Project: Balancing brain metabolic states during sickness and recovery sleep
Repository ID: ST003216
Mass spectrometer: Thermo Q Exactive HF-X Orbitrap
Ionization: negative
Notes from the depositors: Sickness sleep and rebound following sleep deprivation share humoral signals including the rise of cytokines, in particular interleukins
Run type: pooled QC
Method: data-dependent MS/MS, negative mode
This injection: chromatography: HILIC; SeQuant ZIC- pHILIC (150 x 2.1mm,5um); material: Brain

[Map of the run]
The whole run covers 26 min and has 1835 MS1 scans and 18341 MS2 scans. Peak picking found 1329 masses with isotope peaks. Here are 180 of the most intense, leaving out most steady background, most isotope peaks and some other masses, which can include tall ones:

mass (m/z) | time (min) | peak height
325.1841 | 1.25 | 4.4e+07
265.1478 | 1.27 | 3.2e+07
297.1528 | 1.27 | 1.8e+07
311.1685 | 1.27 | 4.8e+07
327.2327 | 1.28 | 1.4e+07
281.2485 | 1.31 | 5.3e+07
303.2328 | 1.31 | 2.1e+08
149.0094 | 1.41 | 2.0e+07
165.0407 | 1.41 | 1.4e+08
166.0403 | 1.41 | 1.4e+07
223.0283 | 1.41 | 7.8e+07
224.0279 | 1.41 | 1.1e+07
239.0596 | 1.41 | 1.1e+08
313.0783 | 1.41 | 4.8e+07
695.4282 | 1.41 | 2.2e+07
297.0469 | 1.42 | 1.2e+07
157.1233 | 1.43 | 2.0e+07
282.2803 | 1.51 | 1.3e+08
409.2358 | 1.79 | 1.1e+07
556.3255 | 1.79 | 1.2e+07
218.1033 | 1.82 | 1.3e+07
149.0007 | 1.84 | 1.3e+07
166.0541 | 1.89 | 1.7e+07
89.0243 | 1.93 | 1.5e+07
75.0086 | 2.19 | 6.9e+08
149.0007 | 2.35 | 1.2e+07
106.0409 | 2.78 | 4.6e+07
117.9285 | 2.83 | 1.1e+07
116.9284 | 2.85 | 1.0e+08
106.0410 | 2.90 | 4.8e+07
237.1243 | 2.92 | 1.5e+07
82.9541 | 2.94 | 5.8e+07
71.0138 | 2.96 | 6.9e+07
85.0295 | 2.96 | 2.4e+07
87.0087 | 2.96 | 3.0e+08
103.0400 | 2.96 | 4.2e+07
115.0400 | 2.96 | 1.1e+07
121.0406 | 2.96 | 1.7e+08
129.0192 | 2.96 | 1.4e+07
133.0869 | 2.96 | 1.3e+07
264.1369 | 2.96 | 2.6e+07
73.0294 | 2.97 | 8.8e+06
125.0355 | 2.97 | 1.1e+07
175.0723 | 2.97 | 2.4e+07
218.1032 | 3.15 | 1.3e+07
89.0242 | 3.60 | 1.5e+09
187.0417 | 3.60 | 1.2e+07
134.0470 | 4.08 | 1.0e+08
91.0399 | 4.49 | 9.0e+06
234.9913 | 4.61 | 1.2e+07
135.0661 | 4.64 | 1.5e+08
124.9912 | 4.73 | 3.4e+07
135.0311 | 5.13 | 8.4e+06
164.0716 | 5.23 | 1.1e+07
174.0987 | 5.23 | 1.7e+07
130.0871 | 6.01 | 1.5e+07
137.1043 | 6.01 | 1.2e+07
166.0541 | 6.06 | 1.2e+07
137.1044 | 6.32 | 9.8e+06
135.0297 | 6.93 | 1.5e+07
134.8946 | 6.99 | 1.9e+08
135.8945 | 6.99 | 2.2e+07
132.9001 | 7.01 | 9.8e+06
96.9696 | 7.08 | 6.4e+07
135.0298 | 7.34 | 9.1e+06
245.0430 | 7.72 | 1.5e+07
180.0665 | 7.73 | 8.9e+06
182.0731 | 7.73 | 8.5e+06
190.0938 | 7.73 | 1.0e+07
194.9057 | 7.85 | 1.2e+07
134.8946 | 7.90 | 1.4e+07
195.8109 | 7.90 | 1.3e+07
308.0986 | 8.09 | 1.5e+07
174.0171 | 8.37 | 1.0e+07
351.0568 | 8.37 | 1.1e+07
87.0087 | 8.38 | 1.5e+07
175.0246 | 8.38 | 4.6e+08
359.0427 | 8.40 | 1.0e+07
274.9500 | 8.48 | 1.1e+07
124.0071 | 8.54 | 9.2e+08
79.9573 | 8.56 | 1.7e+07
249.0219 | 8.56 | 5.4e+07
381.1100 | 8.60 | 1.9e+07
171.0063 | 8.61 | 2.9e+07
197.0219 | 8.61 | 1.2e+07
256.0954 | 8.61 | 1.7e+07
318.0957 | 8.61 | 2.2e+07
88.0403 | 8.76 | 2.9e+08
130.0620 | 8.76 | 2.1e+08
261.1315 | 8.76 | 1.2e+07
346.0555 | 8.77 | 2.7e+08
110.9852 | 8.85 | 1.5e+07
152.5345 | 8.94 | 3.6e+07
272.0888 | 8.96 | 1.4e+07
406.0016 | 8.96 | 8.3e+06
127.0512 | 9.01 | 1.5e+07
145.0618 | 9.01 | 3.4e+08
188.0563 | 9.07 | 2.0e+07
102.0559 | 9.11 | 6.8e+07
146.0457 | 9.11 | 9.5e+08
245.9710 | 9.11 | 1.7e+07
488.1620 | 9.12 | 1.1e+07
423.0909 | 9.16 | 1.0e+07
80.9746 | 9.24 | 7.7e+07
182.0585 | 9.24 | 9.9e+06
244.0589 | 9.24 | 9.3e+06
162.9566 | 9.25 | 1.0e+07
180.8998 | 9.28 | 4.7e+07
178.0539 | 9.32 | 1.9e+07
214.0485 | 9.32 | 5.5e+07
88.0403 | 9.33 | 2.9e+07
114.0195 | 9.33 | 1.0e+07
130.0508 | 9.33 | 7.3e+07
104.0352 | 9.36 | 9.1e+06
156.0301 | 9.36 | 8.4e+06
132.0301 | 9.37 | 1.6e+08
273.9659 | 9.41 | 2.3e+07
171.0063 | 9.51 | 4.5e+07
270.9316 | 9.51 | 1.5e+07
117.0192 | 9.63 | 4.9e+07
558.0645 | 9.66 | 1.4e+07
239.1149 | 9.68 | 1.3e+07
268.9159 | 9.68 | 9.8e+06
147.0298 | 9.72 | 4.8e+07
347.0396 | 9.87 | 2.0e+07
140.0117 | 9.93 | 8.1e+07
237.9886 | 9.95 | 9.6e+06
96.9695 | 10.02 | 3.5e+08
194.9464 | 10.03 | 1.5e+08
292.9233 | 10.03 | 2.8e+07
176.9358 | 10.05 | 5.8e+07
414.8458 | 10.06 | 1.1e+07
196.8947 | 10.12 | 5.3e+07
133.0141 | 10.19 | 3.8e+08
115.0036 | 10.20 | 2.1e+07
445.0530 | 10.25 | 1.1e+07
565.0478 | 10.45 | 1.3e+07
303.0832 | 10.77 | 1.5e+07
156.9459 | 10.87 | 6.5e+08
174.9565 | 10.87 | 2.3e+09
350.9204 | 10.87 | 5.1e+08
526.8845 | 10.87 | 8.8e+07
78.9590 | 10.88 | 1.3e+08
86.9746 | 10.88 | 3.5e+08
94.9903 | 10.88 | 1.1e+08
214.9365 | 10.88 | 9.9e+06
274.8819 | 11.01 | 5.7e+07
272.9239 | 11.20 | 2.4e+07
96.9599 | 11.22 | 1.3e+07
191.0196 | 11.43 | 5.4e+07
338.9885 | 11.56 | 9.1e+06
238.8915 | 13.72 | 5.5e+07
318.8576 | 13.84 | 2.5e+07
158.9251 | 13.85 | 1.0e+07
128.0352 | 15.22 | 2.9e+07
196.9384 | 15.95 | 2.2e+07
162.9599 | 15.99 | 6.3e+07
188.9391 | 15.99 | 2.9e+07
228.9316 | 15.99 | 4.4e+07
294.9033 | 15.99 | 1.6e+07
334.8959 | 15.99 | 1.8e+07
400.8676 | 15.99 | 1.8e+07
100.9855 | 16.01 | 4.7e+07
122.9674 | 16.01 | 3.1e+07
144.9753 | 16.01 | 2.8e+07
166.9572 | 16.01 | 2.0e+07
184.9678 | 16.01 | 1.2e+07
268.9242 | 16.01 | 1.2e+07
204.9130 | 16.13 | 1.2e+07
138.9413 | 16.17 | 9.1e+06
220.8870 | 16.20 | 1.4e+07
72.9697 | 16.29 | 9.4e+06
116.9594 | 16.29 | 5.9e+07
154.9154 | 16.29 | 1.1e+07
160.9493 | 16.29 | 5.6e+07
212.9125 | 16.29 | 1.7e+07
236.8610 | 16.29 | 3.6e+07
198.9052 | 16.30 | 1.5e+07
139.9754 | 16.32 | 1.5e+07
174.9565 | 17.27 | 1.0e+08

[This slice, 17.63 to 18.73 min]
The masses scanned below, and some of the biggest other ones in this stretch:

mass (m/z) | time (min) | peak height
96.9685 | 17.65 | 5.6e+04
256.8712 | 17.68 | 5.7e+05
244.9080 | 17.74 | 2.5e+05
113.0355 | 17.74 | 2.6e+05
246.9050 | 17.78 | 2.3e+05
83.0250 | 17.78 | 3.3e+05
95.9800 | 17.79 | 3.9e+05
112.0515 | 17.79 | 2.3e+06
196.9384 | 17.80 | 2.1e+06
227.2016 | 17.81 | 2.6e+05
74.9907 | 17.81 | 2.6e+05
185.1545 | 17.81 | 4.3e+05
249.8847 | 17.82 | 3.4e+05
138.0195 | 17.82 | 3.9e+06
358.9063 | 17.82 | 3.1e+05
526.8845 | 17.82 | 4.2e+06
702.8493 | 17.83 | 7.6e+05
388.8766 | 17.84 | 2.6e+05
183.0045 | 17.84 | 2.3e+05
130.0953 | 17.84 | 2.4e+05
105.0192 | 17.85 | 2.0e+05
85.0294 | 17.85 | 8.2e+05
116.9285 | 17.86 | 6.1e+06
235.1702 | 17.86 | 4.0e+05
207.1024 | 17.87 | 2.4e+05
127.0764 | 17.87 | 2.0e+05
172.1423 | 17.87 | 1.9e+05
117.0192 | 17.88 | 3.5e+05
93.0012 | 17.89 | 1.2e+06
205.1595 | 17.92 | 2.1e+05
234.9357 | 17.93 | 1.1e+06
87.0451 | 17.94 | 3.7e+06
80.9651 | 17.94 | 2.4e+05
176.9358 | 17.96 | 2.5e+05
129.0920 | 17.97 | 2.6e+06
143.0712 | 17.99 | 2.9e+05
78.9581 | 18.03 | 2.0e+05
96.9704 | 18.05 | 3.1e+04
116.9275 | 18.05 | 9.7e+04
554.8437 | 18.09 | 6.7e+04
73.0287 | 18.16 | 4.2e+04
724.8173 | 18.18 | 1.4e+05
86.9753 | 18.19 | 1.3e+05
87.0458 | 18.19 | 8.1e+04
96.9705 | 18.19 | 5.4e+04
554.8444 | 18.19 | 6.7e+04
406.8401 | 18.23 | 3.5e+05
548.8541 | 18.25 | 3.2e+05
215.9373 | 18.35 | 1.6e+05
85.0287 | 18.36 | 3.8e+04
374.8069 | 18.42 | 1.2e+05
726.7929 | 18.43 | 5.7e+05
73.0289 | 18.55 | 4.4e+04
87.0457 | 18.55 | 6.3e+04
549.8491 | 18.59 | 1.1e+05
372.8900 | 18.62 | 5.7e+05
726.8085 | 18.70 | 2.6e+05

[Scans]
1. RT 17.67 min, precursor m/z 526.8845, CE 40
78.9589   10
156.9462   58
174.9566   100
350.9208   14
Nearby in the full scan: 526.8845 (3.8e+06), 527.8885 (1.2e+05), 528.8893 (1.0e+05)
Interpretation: Reads as inorganic or metal-containing ion. Estimated probability 0.80.

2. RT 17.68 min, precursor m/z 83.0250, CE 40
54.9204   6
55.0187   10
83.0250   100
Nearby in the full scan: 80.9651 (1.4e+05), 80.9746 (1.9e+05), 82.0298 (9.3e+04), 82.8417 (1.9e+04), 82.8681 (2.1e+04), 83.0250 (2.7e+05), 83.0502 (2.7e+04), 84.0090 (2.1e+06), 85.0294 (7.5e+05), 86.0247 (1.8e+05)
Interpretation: Composition C3H3N2O-; not identified further. This scan alone may not settle the call.

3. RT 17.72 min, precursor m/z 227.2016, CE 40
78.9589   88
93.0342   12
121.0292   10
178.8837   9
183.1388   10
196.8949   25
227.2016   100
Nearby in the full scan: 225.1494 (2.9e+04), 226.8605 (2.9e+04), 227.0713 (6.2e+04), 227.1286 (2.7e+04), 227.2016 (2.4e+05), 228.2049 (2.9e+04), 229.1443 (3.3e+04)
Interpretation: Ion formula probably C14H27O2-.

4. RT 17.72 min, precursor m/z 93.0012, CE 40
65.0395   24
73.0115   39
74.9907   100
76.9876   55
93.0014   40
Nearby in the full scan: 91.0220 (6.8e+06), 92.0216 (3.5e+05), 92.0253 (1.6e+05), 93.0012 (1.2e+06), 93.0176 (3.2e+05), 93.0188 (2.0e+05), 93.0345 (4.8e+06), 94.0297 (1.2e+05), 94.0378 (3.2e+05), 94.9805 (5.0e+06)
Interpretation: Ion formula probably C2H5O2S-. This ion alone may not settle the call. The spectrum may be mixed.

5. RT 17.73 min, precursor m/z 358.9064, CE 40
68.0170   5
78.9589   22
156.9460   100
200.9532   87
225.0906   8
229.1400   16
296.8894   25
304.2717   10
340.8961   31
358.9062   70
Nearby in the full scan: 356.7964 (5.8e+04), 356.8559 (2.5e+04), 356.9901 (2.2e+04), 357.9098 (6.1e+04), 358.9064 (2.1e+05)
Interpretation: Reads as inorganic or metal-containing ion. Estimated probability 0.80.

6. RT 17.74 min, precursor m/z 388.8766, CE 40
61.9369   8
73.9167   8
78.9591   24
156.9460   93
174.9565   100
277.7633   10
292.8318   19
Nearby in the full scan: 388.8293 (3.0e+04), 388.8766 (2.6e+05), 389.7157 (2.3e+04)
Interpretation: Reads as inorganic or metal-containing ion. Estimated probability 0.80.

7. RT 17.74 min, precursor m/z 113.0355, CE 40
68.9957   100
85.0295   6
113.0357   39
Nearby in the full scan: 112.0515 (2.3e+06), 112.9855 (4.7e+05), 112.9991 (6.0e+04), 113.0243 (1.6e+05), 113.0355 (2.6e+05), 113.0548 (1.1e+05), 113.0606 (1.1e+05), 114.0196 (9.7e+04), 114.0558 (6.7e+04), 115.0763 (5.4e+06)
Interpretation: Likely formula C4H6N2O2 ([M-H]-, ion C4H5N2O2-). Some main peaks are unassigned, so the spectrum may be mixed. The spectrum may be mixed.

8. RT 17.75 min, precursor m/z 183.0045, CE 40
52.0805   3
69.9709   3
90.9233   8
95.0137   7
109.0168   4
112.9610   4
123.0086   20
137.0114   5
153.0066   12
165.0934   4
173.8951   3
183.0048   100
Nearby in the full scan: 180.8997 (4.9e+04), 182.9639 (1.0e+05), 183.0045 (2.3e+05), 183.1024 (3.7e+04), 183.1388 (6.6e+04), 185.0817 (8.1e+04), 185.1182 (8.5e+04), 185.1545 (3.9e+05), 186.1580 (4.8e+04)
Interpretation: Likely formula C6H4N2O5 ([M-H]-, ion C6H3N2O5-).

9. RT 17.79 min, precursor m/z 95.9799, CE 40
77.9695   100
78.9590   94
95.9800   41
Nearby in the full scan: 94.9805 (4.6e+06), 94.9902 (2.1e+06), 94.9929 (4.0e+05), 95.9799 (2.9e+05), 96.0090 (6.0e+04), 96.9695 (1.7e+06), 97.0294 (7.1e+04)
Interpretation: Reads as inorganic or metal-containing ion. Estimated probability 0.65.

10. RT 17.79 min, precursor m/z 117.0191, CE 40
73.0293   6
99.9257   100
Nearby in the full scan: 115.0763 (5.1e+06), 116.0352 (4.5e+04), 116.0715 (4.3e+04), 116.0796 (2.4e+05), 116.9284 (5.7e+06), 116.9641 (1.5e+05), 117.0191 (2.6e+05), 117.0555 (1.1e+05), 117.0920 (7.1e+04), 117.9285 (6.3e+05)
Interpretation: Composition C4H5O4-; not identified further. The spectrum may be mixed.

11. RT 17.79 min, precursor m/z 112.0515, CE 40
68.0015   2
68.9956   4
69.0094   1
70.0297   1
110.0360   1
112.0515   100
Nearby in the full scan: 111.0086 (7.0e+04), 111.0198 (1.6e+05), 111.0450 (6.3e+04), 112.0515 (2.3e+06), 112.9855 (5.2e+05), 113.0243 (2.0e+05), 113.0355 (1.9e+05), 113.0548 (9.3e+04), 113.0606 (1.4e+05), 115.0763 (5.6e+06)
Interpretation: Composition C4H6N3O-; not identified further.

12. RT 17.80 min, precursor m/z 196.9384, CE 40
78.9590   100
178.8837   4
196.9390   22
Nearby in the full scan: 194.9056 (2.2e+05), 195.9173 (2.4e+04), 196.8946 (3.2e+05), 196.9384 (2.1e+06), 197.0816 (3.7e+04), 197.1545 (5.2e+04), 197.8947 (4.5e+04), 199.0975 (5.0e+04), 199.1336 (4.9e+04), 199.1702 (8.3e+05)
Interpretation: [M+Na-2H]- of CH6O6P2, probably Medronic acid, O=P(O)(O)CP(=O)(O)O. Estimated probability 0.76. Likely class: Organic phosphonic acids and derivatives. This ion alone may not settle the call.
Peak assignments:
  196.9390 CH4NaO6P2- (precursor)
  78.9590 O3P- metaphosphate

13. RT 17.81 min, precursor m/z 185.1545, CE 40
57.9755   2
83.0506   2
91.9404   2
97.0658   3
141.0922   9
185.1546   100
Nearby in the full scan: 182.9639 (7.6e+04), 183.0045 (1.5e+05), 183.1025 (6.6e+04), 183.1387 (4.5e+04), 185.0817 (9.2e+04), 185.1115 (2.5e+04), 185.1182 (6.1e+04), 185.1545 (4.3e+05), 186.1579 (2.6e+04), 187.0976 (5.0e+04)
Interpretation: Likely formula C11H22O2 ([M-H]-, ion C11H21O2-). Estimated probability 0.74.
Peak assignments:
  185.1546 C11H21O2- (precursor)
  141.0922 C8H13O2- loss of C3H8
  97.0658 C6H9O- loss of C5H12O
  83.0506 C5H7O-

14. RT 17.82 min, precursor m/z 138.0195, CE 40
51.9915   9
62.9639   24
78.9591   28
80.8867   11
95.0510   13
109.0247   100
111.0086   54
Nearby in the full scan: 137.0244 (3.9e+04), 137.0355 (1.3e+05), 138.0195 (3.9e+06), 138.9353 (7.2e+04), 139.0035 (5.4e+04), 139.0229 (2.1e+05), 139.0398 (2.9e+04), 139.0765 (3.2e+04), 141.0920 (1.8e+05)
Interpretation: Likely formula C6H5NO3 ([M-H]-, ion C6H4NO3-). Some main peaks are unassigned, so the spectrum may be mixed.

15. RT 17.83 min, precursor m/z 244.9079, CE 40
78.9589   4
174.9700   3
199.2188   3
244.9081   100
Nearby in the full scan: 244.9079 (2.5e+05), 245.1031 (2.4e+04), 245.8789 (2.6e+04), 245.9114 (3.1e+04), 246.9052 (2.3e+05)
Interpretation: Ion formula probably C8Cl3N2O-.

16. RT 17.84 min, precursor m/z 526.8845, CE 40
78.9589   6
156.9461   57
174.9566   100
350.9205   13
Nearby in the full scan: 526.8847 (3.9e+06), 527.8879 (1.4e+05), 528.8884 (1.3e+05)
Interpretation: Reads as inorganic or metal-containing ion. Estimated probability 0.80.

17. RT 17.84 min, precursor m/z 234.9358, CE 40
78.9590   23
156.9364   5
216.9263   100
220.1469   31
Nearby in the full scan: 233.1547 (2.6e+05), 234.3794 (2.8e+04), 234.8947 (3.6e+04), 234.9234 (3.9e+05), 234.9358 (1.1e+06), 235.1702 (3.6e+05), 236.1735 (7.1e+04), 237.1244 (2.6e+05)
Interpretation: Reads as inorganic or metal-containing ion. Estimated probability 0.80.

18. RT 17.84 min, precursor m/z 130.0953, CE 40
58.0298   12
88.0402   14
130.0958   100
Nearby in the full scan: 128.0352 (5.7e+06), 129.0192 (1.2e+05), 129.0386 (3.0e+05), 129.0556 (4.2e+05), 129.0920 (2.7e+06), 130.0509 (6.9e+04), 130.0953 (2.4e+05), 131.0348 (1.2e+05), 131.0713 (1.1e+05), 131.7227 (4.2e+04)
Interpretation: Composition C7H13O2-; not identified further. What was isolated is the M+1 isotope of that ion.

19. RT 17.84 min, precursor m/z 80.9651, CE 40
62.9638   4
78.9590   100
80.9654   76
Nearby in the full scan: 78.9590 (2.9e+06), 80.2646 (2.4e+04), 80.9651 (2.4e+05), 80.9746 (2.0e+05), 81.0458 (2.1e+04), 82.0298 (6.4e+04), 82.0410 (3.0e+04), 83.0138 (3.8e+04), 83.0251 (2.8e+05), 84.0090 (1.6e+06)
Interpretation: Reads as inorganic or metal-containing ion. Estimated probability 0.65.

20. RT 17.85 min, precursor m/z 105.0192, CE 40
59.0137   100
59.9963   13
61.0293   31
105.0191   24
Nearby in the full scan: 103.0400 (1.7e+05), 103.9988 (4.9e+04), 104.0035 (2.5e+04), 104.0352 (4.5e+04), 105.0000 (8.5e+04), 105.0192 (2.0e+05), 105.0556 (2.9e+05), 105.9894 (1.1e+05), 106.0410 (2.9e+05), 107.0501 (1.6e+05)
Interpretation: Composition C3H5O4-; not identified further. Estimated probability 1.00.
Peak assignments:
  105.0191 C3H5O4- (precursor)
  61.0293 C2H5O2- loss of CO2
  59.0137 C2H3O2- loss of CH2O2

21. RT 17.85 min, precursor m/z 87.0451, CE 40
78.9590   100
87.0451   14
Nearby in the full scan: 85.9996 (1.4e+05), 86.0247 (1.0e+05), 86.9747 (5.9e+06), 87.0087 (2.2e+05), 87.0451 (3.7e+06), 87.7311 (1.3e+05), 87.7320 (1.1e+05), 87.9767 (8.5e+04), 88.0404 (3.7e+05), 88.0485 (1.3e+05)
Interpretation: Ion formula probably C4H7O2-. Some main peaks are unassigned, so the spectrum may be mixed. The spectrum may be mixed.

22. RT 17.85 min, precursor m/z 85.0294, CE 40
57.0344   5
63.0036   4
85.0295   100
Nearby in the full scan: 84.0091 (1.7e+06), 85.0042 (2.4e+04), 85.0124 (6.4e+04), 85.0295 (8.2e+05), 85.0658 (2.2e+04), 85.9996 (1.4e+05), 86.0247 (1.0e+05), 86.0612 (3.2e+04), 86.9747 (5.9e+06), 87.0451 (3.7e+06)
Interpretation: Composition C4H5O2-; not identified further. Possibly formed in the source. Estimated probability 0.98.
Peak assignments:
  85.0295 C4H5O2- (precursor)
  57.0344 C3H5O- loss of CO

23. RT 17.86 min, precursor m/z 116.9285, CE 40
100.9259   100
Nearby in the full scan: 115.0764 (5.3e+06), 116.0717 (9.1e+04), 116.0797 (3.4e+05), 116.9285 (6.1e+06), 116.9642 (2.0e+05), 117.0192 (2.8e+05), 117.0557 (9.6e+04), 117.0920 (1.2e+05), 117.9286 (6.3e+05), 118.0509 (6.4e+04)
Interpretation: Reads as inorganic or metal-containing ion. This scan alone may not settle the call. Estimated probability 0.75.

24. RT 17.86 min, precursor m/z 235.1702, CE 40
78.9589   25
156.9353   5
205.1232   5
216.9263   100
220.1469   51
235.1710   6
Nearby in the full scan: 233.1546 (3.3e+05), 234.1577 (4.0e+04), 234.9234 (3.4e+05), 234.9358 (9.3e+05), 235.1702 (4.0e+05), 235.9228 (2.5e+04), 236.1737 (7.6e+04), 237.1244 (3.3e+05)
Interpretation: Likely formula C15H24O2 ([M-H]-, ion C15H23O2-). Some main peaks are unassigned, so the spectrum may be mixed. The spectrum may be mixed.

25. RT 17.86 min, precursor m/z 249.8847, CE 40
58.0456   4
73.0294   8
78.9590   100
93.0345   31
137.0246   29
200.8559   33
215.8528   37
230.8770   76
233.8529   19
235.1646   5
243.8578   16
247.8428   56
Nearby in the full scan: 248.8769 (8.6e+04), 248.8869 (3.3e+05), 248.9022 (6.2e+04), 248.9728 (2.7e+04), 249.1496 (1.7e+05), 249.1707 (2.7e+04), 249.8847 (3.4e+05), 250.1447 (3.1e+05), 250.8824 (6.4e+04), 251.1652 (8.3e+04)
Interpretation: Reads as inorganic or metal-containing ion. Estimated probability 0.80.

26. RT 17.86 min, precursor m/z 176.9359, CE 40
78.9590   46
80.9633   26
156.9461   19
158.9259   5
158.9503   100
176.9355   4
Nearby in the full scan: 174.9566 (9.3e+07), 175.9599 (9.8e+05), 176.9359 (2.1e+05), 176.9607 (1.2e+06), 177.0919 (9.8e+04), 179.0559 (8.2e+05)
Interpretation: Reads as inorganic or metal-containing ion. Estimated probability 0.80. The spectrum may be mixed.

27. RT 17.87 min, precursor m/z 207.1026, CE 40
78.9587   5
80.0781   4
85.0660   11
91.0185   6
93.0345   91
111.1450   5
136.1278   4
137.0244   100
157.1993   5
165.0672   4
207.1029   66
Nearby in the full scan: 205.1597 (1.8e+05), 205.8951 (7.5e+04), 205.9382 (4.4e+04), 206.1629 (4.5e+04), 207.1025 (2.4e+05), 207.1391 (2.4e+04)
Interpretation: Likely formula C12H16O3 ([M-H]-, ion C12H15O3-). Estimated probability 0.99. Likely class: Benzene and substituted derivatives.
Chance of each structure for C12H16O3 [M-H]-:
  Isoamyl salicylate, CC(C)CCOC(=O)c1ccccc1O: 0.35
  Amyl salicylate, CCCCCOC(=O)c1ccccc1O: 0.21
  2-methylbutyl 2-hydroxybenzoate, CCC(C)COC(=O)c1ccccc1O: 0.04
  other: 0.40
Peak assignments:
  207.1029 C12H15O3- (precursor)
  137.0244 C7H5O3- loss of C5H10
  93.0345 C6H5O-
  85.0660 C5H9O-

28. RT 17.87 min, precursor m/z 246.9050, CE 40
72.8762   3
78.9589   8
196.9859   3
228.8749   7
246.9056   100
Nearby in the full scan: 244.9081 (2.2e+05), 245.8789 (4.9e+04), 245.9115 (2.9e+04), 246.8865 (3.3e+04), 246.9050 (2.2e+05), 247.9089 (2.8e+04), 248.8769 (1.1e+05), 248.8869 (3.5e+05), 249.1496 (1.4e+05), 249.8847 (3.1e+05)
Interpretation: Reads as inorganic or metal-containing ion. Estimated probability 0.65.

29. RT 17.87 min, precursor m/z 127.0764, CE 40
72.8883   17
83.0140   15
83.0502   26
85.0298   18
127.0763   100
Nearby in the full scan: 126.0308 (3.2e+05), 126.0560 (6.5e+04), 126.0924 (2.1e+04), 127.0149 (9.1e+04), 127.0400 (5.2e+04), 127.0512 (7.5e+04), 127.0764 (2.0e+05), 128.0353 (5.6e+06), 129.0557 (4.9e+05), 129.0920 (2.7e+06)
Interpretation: Likely formula C7H12O2 ([M-H]-, ion C7H11O2-). Estimated probability 0.84. The spectrum may be mixed.
Chance of each structure for C7H12O2 [M-H]-:
  2-heptenoic acid, CCCCC=CC(=O)O: 0.18
  Cyclohexanecarboxylic acid, O=C(O)C1CCCCC1: 0.12
  2-ethyl-3-methylcyclopropane-1-carboxylic acid, CCC1C(C)C1C(=O)O: 0.09
  other: 0.61
Peak assignments:
  127.0763 C7H11O2- (precursor)
  85.0298 C4H5O2- loss of C3H6
  83.0502 C5H7O- loss of C2H4O
  83.0140 C4H3O2- loss of C3H8

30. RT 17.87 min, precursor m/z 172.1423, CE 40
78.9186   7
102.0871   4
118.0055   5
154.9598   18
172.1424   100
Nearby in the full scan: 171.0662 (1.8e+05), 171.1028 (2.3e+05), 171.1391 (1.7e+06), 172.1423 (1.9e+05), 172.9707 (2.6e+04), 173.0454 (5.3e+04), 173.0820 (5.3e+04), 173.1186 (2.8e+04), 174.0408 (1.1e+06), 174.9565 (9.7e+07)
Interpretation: Composition C10H19O2-; not identified further. What was isolated is the M+1 isotope of that ion.

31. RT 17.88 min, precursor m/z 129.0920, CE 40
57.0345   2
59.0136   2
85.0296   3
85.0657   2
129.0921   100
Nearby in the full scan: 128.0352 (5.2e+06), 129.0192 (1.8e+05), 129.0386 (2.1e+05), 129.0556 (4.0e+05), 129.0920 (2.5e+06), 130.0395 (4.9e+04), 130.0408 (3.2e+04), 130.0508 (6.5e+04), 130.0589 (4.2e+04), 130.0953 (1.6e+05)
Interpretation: Likely formula C7H14O2 ([M-H]-, ion C7H13O2-). Estimated probability 0.98. Likely class: Fatty Acyls.
Chance of each structure for C7H14O2 [M-H]-:
  2,2-Dimethylpentanoic acid, CCCC(C)(C)C(=O)O: 0.16
  2-Ethyl-2-methylbutanoic acid, CCC(C)(CC)C(=O)O: 0.09
  3,4-dimethyl valeric acid, CC(C)C(C)CC(=O)O: 0.07
  CCCC(C)CC(=O)O: 0.05
  2,2,3-trimethylbutanoic acid, CC(C)C(C)(C)C(=O)O: 0.05
  other: 0.58
Peak assignments:
  129.0921 C7H13O2- (precursor)
  85.0657 C5H9O- loss of C2H4O
  85.0296 C4H5O2- loss of C3H8
  59.0136 C2H3O2- loss of C5H10
  57.0345 C3H5O- loss of C4H8O

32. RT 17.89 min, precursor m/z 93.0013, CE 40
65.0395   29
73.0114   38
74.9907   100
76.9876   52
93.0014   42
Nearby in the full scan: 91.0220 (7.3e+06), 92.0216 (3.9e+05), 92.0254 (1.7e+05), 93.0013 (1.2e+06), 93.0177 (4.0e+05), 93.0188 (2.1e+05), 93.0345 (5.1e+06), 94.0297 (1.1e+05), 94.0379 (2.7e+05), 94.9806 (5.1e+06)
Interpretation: Ion formula probably C2H5O2S-. This ion alone may not settle the call. The spectrum may be mixed.

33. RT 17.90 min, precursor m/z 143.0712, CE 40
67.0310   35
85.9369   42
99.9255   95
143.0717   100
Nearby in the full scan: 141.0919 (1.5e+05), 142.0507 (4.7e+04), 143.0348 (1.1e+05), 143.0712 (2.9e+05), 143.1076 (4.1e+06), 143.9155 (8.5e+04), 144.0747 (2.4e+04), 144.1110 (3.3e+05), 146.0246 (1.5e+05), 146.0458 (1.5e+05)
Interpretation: Composition C7H11O3-; not identified further. The spectrum may be mixed.

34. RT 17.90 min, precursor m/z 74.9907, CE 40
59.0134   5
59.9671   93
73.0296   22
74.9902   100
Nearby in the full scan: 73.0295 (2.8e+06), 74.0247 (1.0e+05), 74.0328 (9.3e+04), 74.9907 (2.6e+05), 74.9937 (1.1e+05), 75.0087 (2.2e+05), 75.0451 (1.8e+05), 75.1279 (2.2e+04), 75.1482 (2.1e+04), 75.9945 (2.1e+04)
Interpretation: Likely formula C2H4OS ([M-H]-, ion C2H3OS-). Estimated probability 0.88. The spectrum may be mixed.
Chance of each structure for C2H4OS [M-H]-:
  Thioacetic acid, CC(=O)S: 0.55
  other: 0.45

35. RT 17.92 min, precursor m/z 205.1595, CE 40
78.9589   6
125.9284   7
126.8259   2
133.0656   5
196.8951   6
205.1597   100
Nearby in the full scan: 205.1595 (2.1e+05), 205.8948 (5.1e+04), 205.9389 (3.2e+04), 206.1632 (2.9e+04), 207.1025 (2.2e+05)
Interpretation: Likely formula C14H22O ([M-H]-, ion C14H21O-).

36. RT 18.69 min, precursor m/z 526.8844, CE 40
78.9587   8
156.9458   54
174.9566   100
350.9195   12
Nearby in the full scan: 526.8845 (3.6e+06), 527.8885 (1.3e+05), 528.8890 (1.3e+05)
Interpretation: Reads as inorganic or metal-containing ion. Estimated probability 0.80.

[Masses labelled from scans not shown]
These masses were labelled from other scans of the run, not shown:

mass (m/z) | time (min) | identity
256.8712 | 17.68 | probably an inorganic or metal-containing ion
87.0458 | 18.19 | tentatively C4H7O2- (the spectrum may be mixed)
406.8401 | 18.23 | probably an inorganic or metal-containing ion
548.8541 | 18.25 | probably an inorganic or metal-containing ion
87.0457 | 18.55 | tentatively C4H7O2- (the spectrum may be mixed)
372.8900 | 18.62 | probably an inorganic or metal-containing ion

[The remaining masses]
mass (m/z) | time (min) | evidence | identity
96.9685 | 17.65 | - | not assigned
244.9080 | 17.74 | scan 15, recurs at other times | tentatively C8Cl3N2O- (perhaps background, or a peak's tail)
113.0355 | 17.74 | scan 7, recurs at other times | probably C4H6N2O2 [M-H]- (the spectrum may be mixed) (perhaps background, or a peak's tail)
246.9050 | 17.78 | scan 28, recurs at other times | probably an inorganic or metal-containing ion (perhaps background, or a peak's tail)
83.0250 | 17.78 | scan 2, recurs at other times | probably C3H3N2O- (perhaps background, or a peak's tail)
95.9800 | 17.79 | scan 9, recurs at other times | probably an inorganic or metal-containing ion (perhaps background, or a peak's tail)
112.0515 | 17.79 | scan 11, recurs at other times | probably C4H6N3O- (perhaps background, or a peak's tail)
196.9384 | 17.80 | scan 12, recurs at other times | likely Medronic acid, CH6O6P2 [M+Na-2H]- (perhaps background, or a peak's tail)
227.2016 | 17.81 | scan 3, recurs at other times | tentatively C14H27O2- (perhaps background, or a peak's tail)
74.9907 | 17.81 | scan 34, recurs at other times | probably C2H4OS [M-H]- (the spectrum may be mixed) (perhaps background, or a peak's tail)
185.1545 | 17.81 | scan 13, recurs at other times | probably C11H22O2 [M-H]- (perhaps background, or a peak's tail)
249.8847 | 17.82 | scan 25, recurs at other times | probably an inorganic or metal-containing ion (perhaps background, or a peak's tail)
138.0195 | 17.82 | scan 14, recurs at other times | probably C6H5NO3 [M-H]- (the spectrum may be mixed) (perhaps background, or a peak's tail)
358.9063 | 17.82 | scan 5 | probably an inorganic or metal-containing ion
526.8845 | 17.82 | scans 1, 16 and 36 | probably an inorganic or metal-containing ion
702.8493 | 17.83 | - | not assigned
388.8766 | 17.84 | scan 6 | probably an inorganic or metal-containing ion
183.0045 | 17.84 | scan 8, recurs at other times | probably C6H4N2O5 [M-H]- (perhaps background, or a peak's tail)
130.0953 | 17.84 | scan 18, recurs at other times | perhaps an isotope peak of C7H13O2- (perhaps background, or a peak's tail)
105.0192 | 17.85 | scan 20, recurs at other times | C3H5O4- (perhaps background, or a peak's tail)
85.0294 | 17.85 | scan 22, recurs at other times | probably C4H5O2- (perhaps background, or a peak's tail)
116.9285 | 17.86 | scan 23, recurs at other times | probably an inorganic or metal-containing ion (perhaps background, or a peak's tail)
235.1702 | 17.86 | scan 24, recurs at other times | probably C15H24O2 [M-H]- (the spectrum may be mixed) (perhaps background, or a peak's tail)
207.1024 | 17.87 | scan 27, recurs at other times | probably C12H16O3 [M-H]- (perhaps background, or a peak's tail)
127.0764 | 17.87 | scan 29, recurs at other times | probably C7H12O2 [M-H]- (the spectrum may be mixed) (perhaps background, or a peak's tail)
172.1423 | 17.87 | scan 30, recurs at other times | perhaps an isotope peak of C10H19O2- (perhaps background, or a peak's tail)
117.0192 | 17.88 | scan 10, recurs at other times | probably C4H5O4- (the spectrum may be mixed) (perhaps background, or a peak's tail)
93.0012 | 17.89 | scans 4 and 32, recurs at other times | tentatively C2H5O2S- (the spectrum may be mixed) (perhaps background, or a peak's tail)
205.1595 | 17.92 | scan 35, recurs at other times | probably C14H22O [M-H]- (perhaps background, or a peak's tail)
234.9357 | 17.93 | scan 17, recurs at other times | probably an inorganic or metal-containing ion (perhaps background, or a peak's tail)
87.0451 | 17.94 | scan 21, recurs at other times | tentatively C4H7O2- (the spectrum may be mixed) (perhaps background, or a peak's tail)
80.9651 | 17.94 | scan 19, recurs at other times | probably an inorganic or metal-containing ion (perhaps background, or a peak's tail)
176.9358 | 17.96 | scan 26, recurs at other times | probably an inorganic or metal-containing ion (perhaps background, or a peak's tail)
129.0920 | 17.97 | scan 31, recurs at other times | probably C7H14O2 [M-H]- (perhaps background, or a peak's tail)
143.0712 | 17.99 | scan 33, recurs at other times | probably C7H11O3- (the spectrum may be mixed) (perhaps background, or a peak's tail)
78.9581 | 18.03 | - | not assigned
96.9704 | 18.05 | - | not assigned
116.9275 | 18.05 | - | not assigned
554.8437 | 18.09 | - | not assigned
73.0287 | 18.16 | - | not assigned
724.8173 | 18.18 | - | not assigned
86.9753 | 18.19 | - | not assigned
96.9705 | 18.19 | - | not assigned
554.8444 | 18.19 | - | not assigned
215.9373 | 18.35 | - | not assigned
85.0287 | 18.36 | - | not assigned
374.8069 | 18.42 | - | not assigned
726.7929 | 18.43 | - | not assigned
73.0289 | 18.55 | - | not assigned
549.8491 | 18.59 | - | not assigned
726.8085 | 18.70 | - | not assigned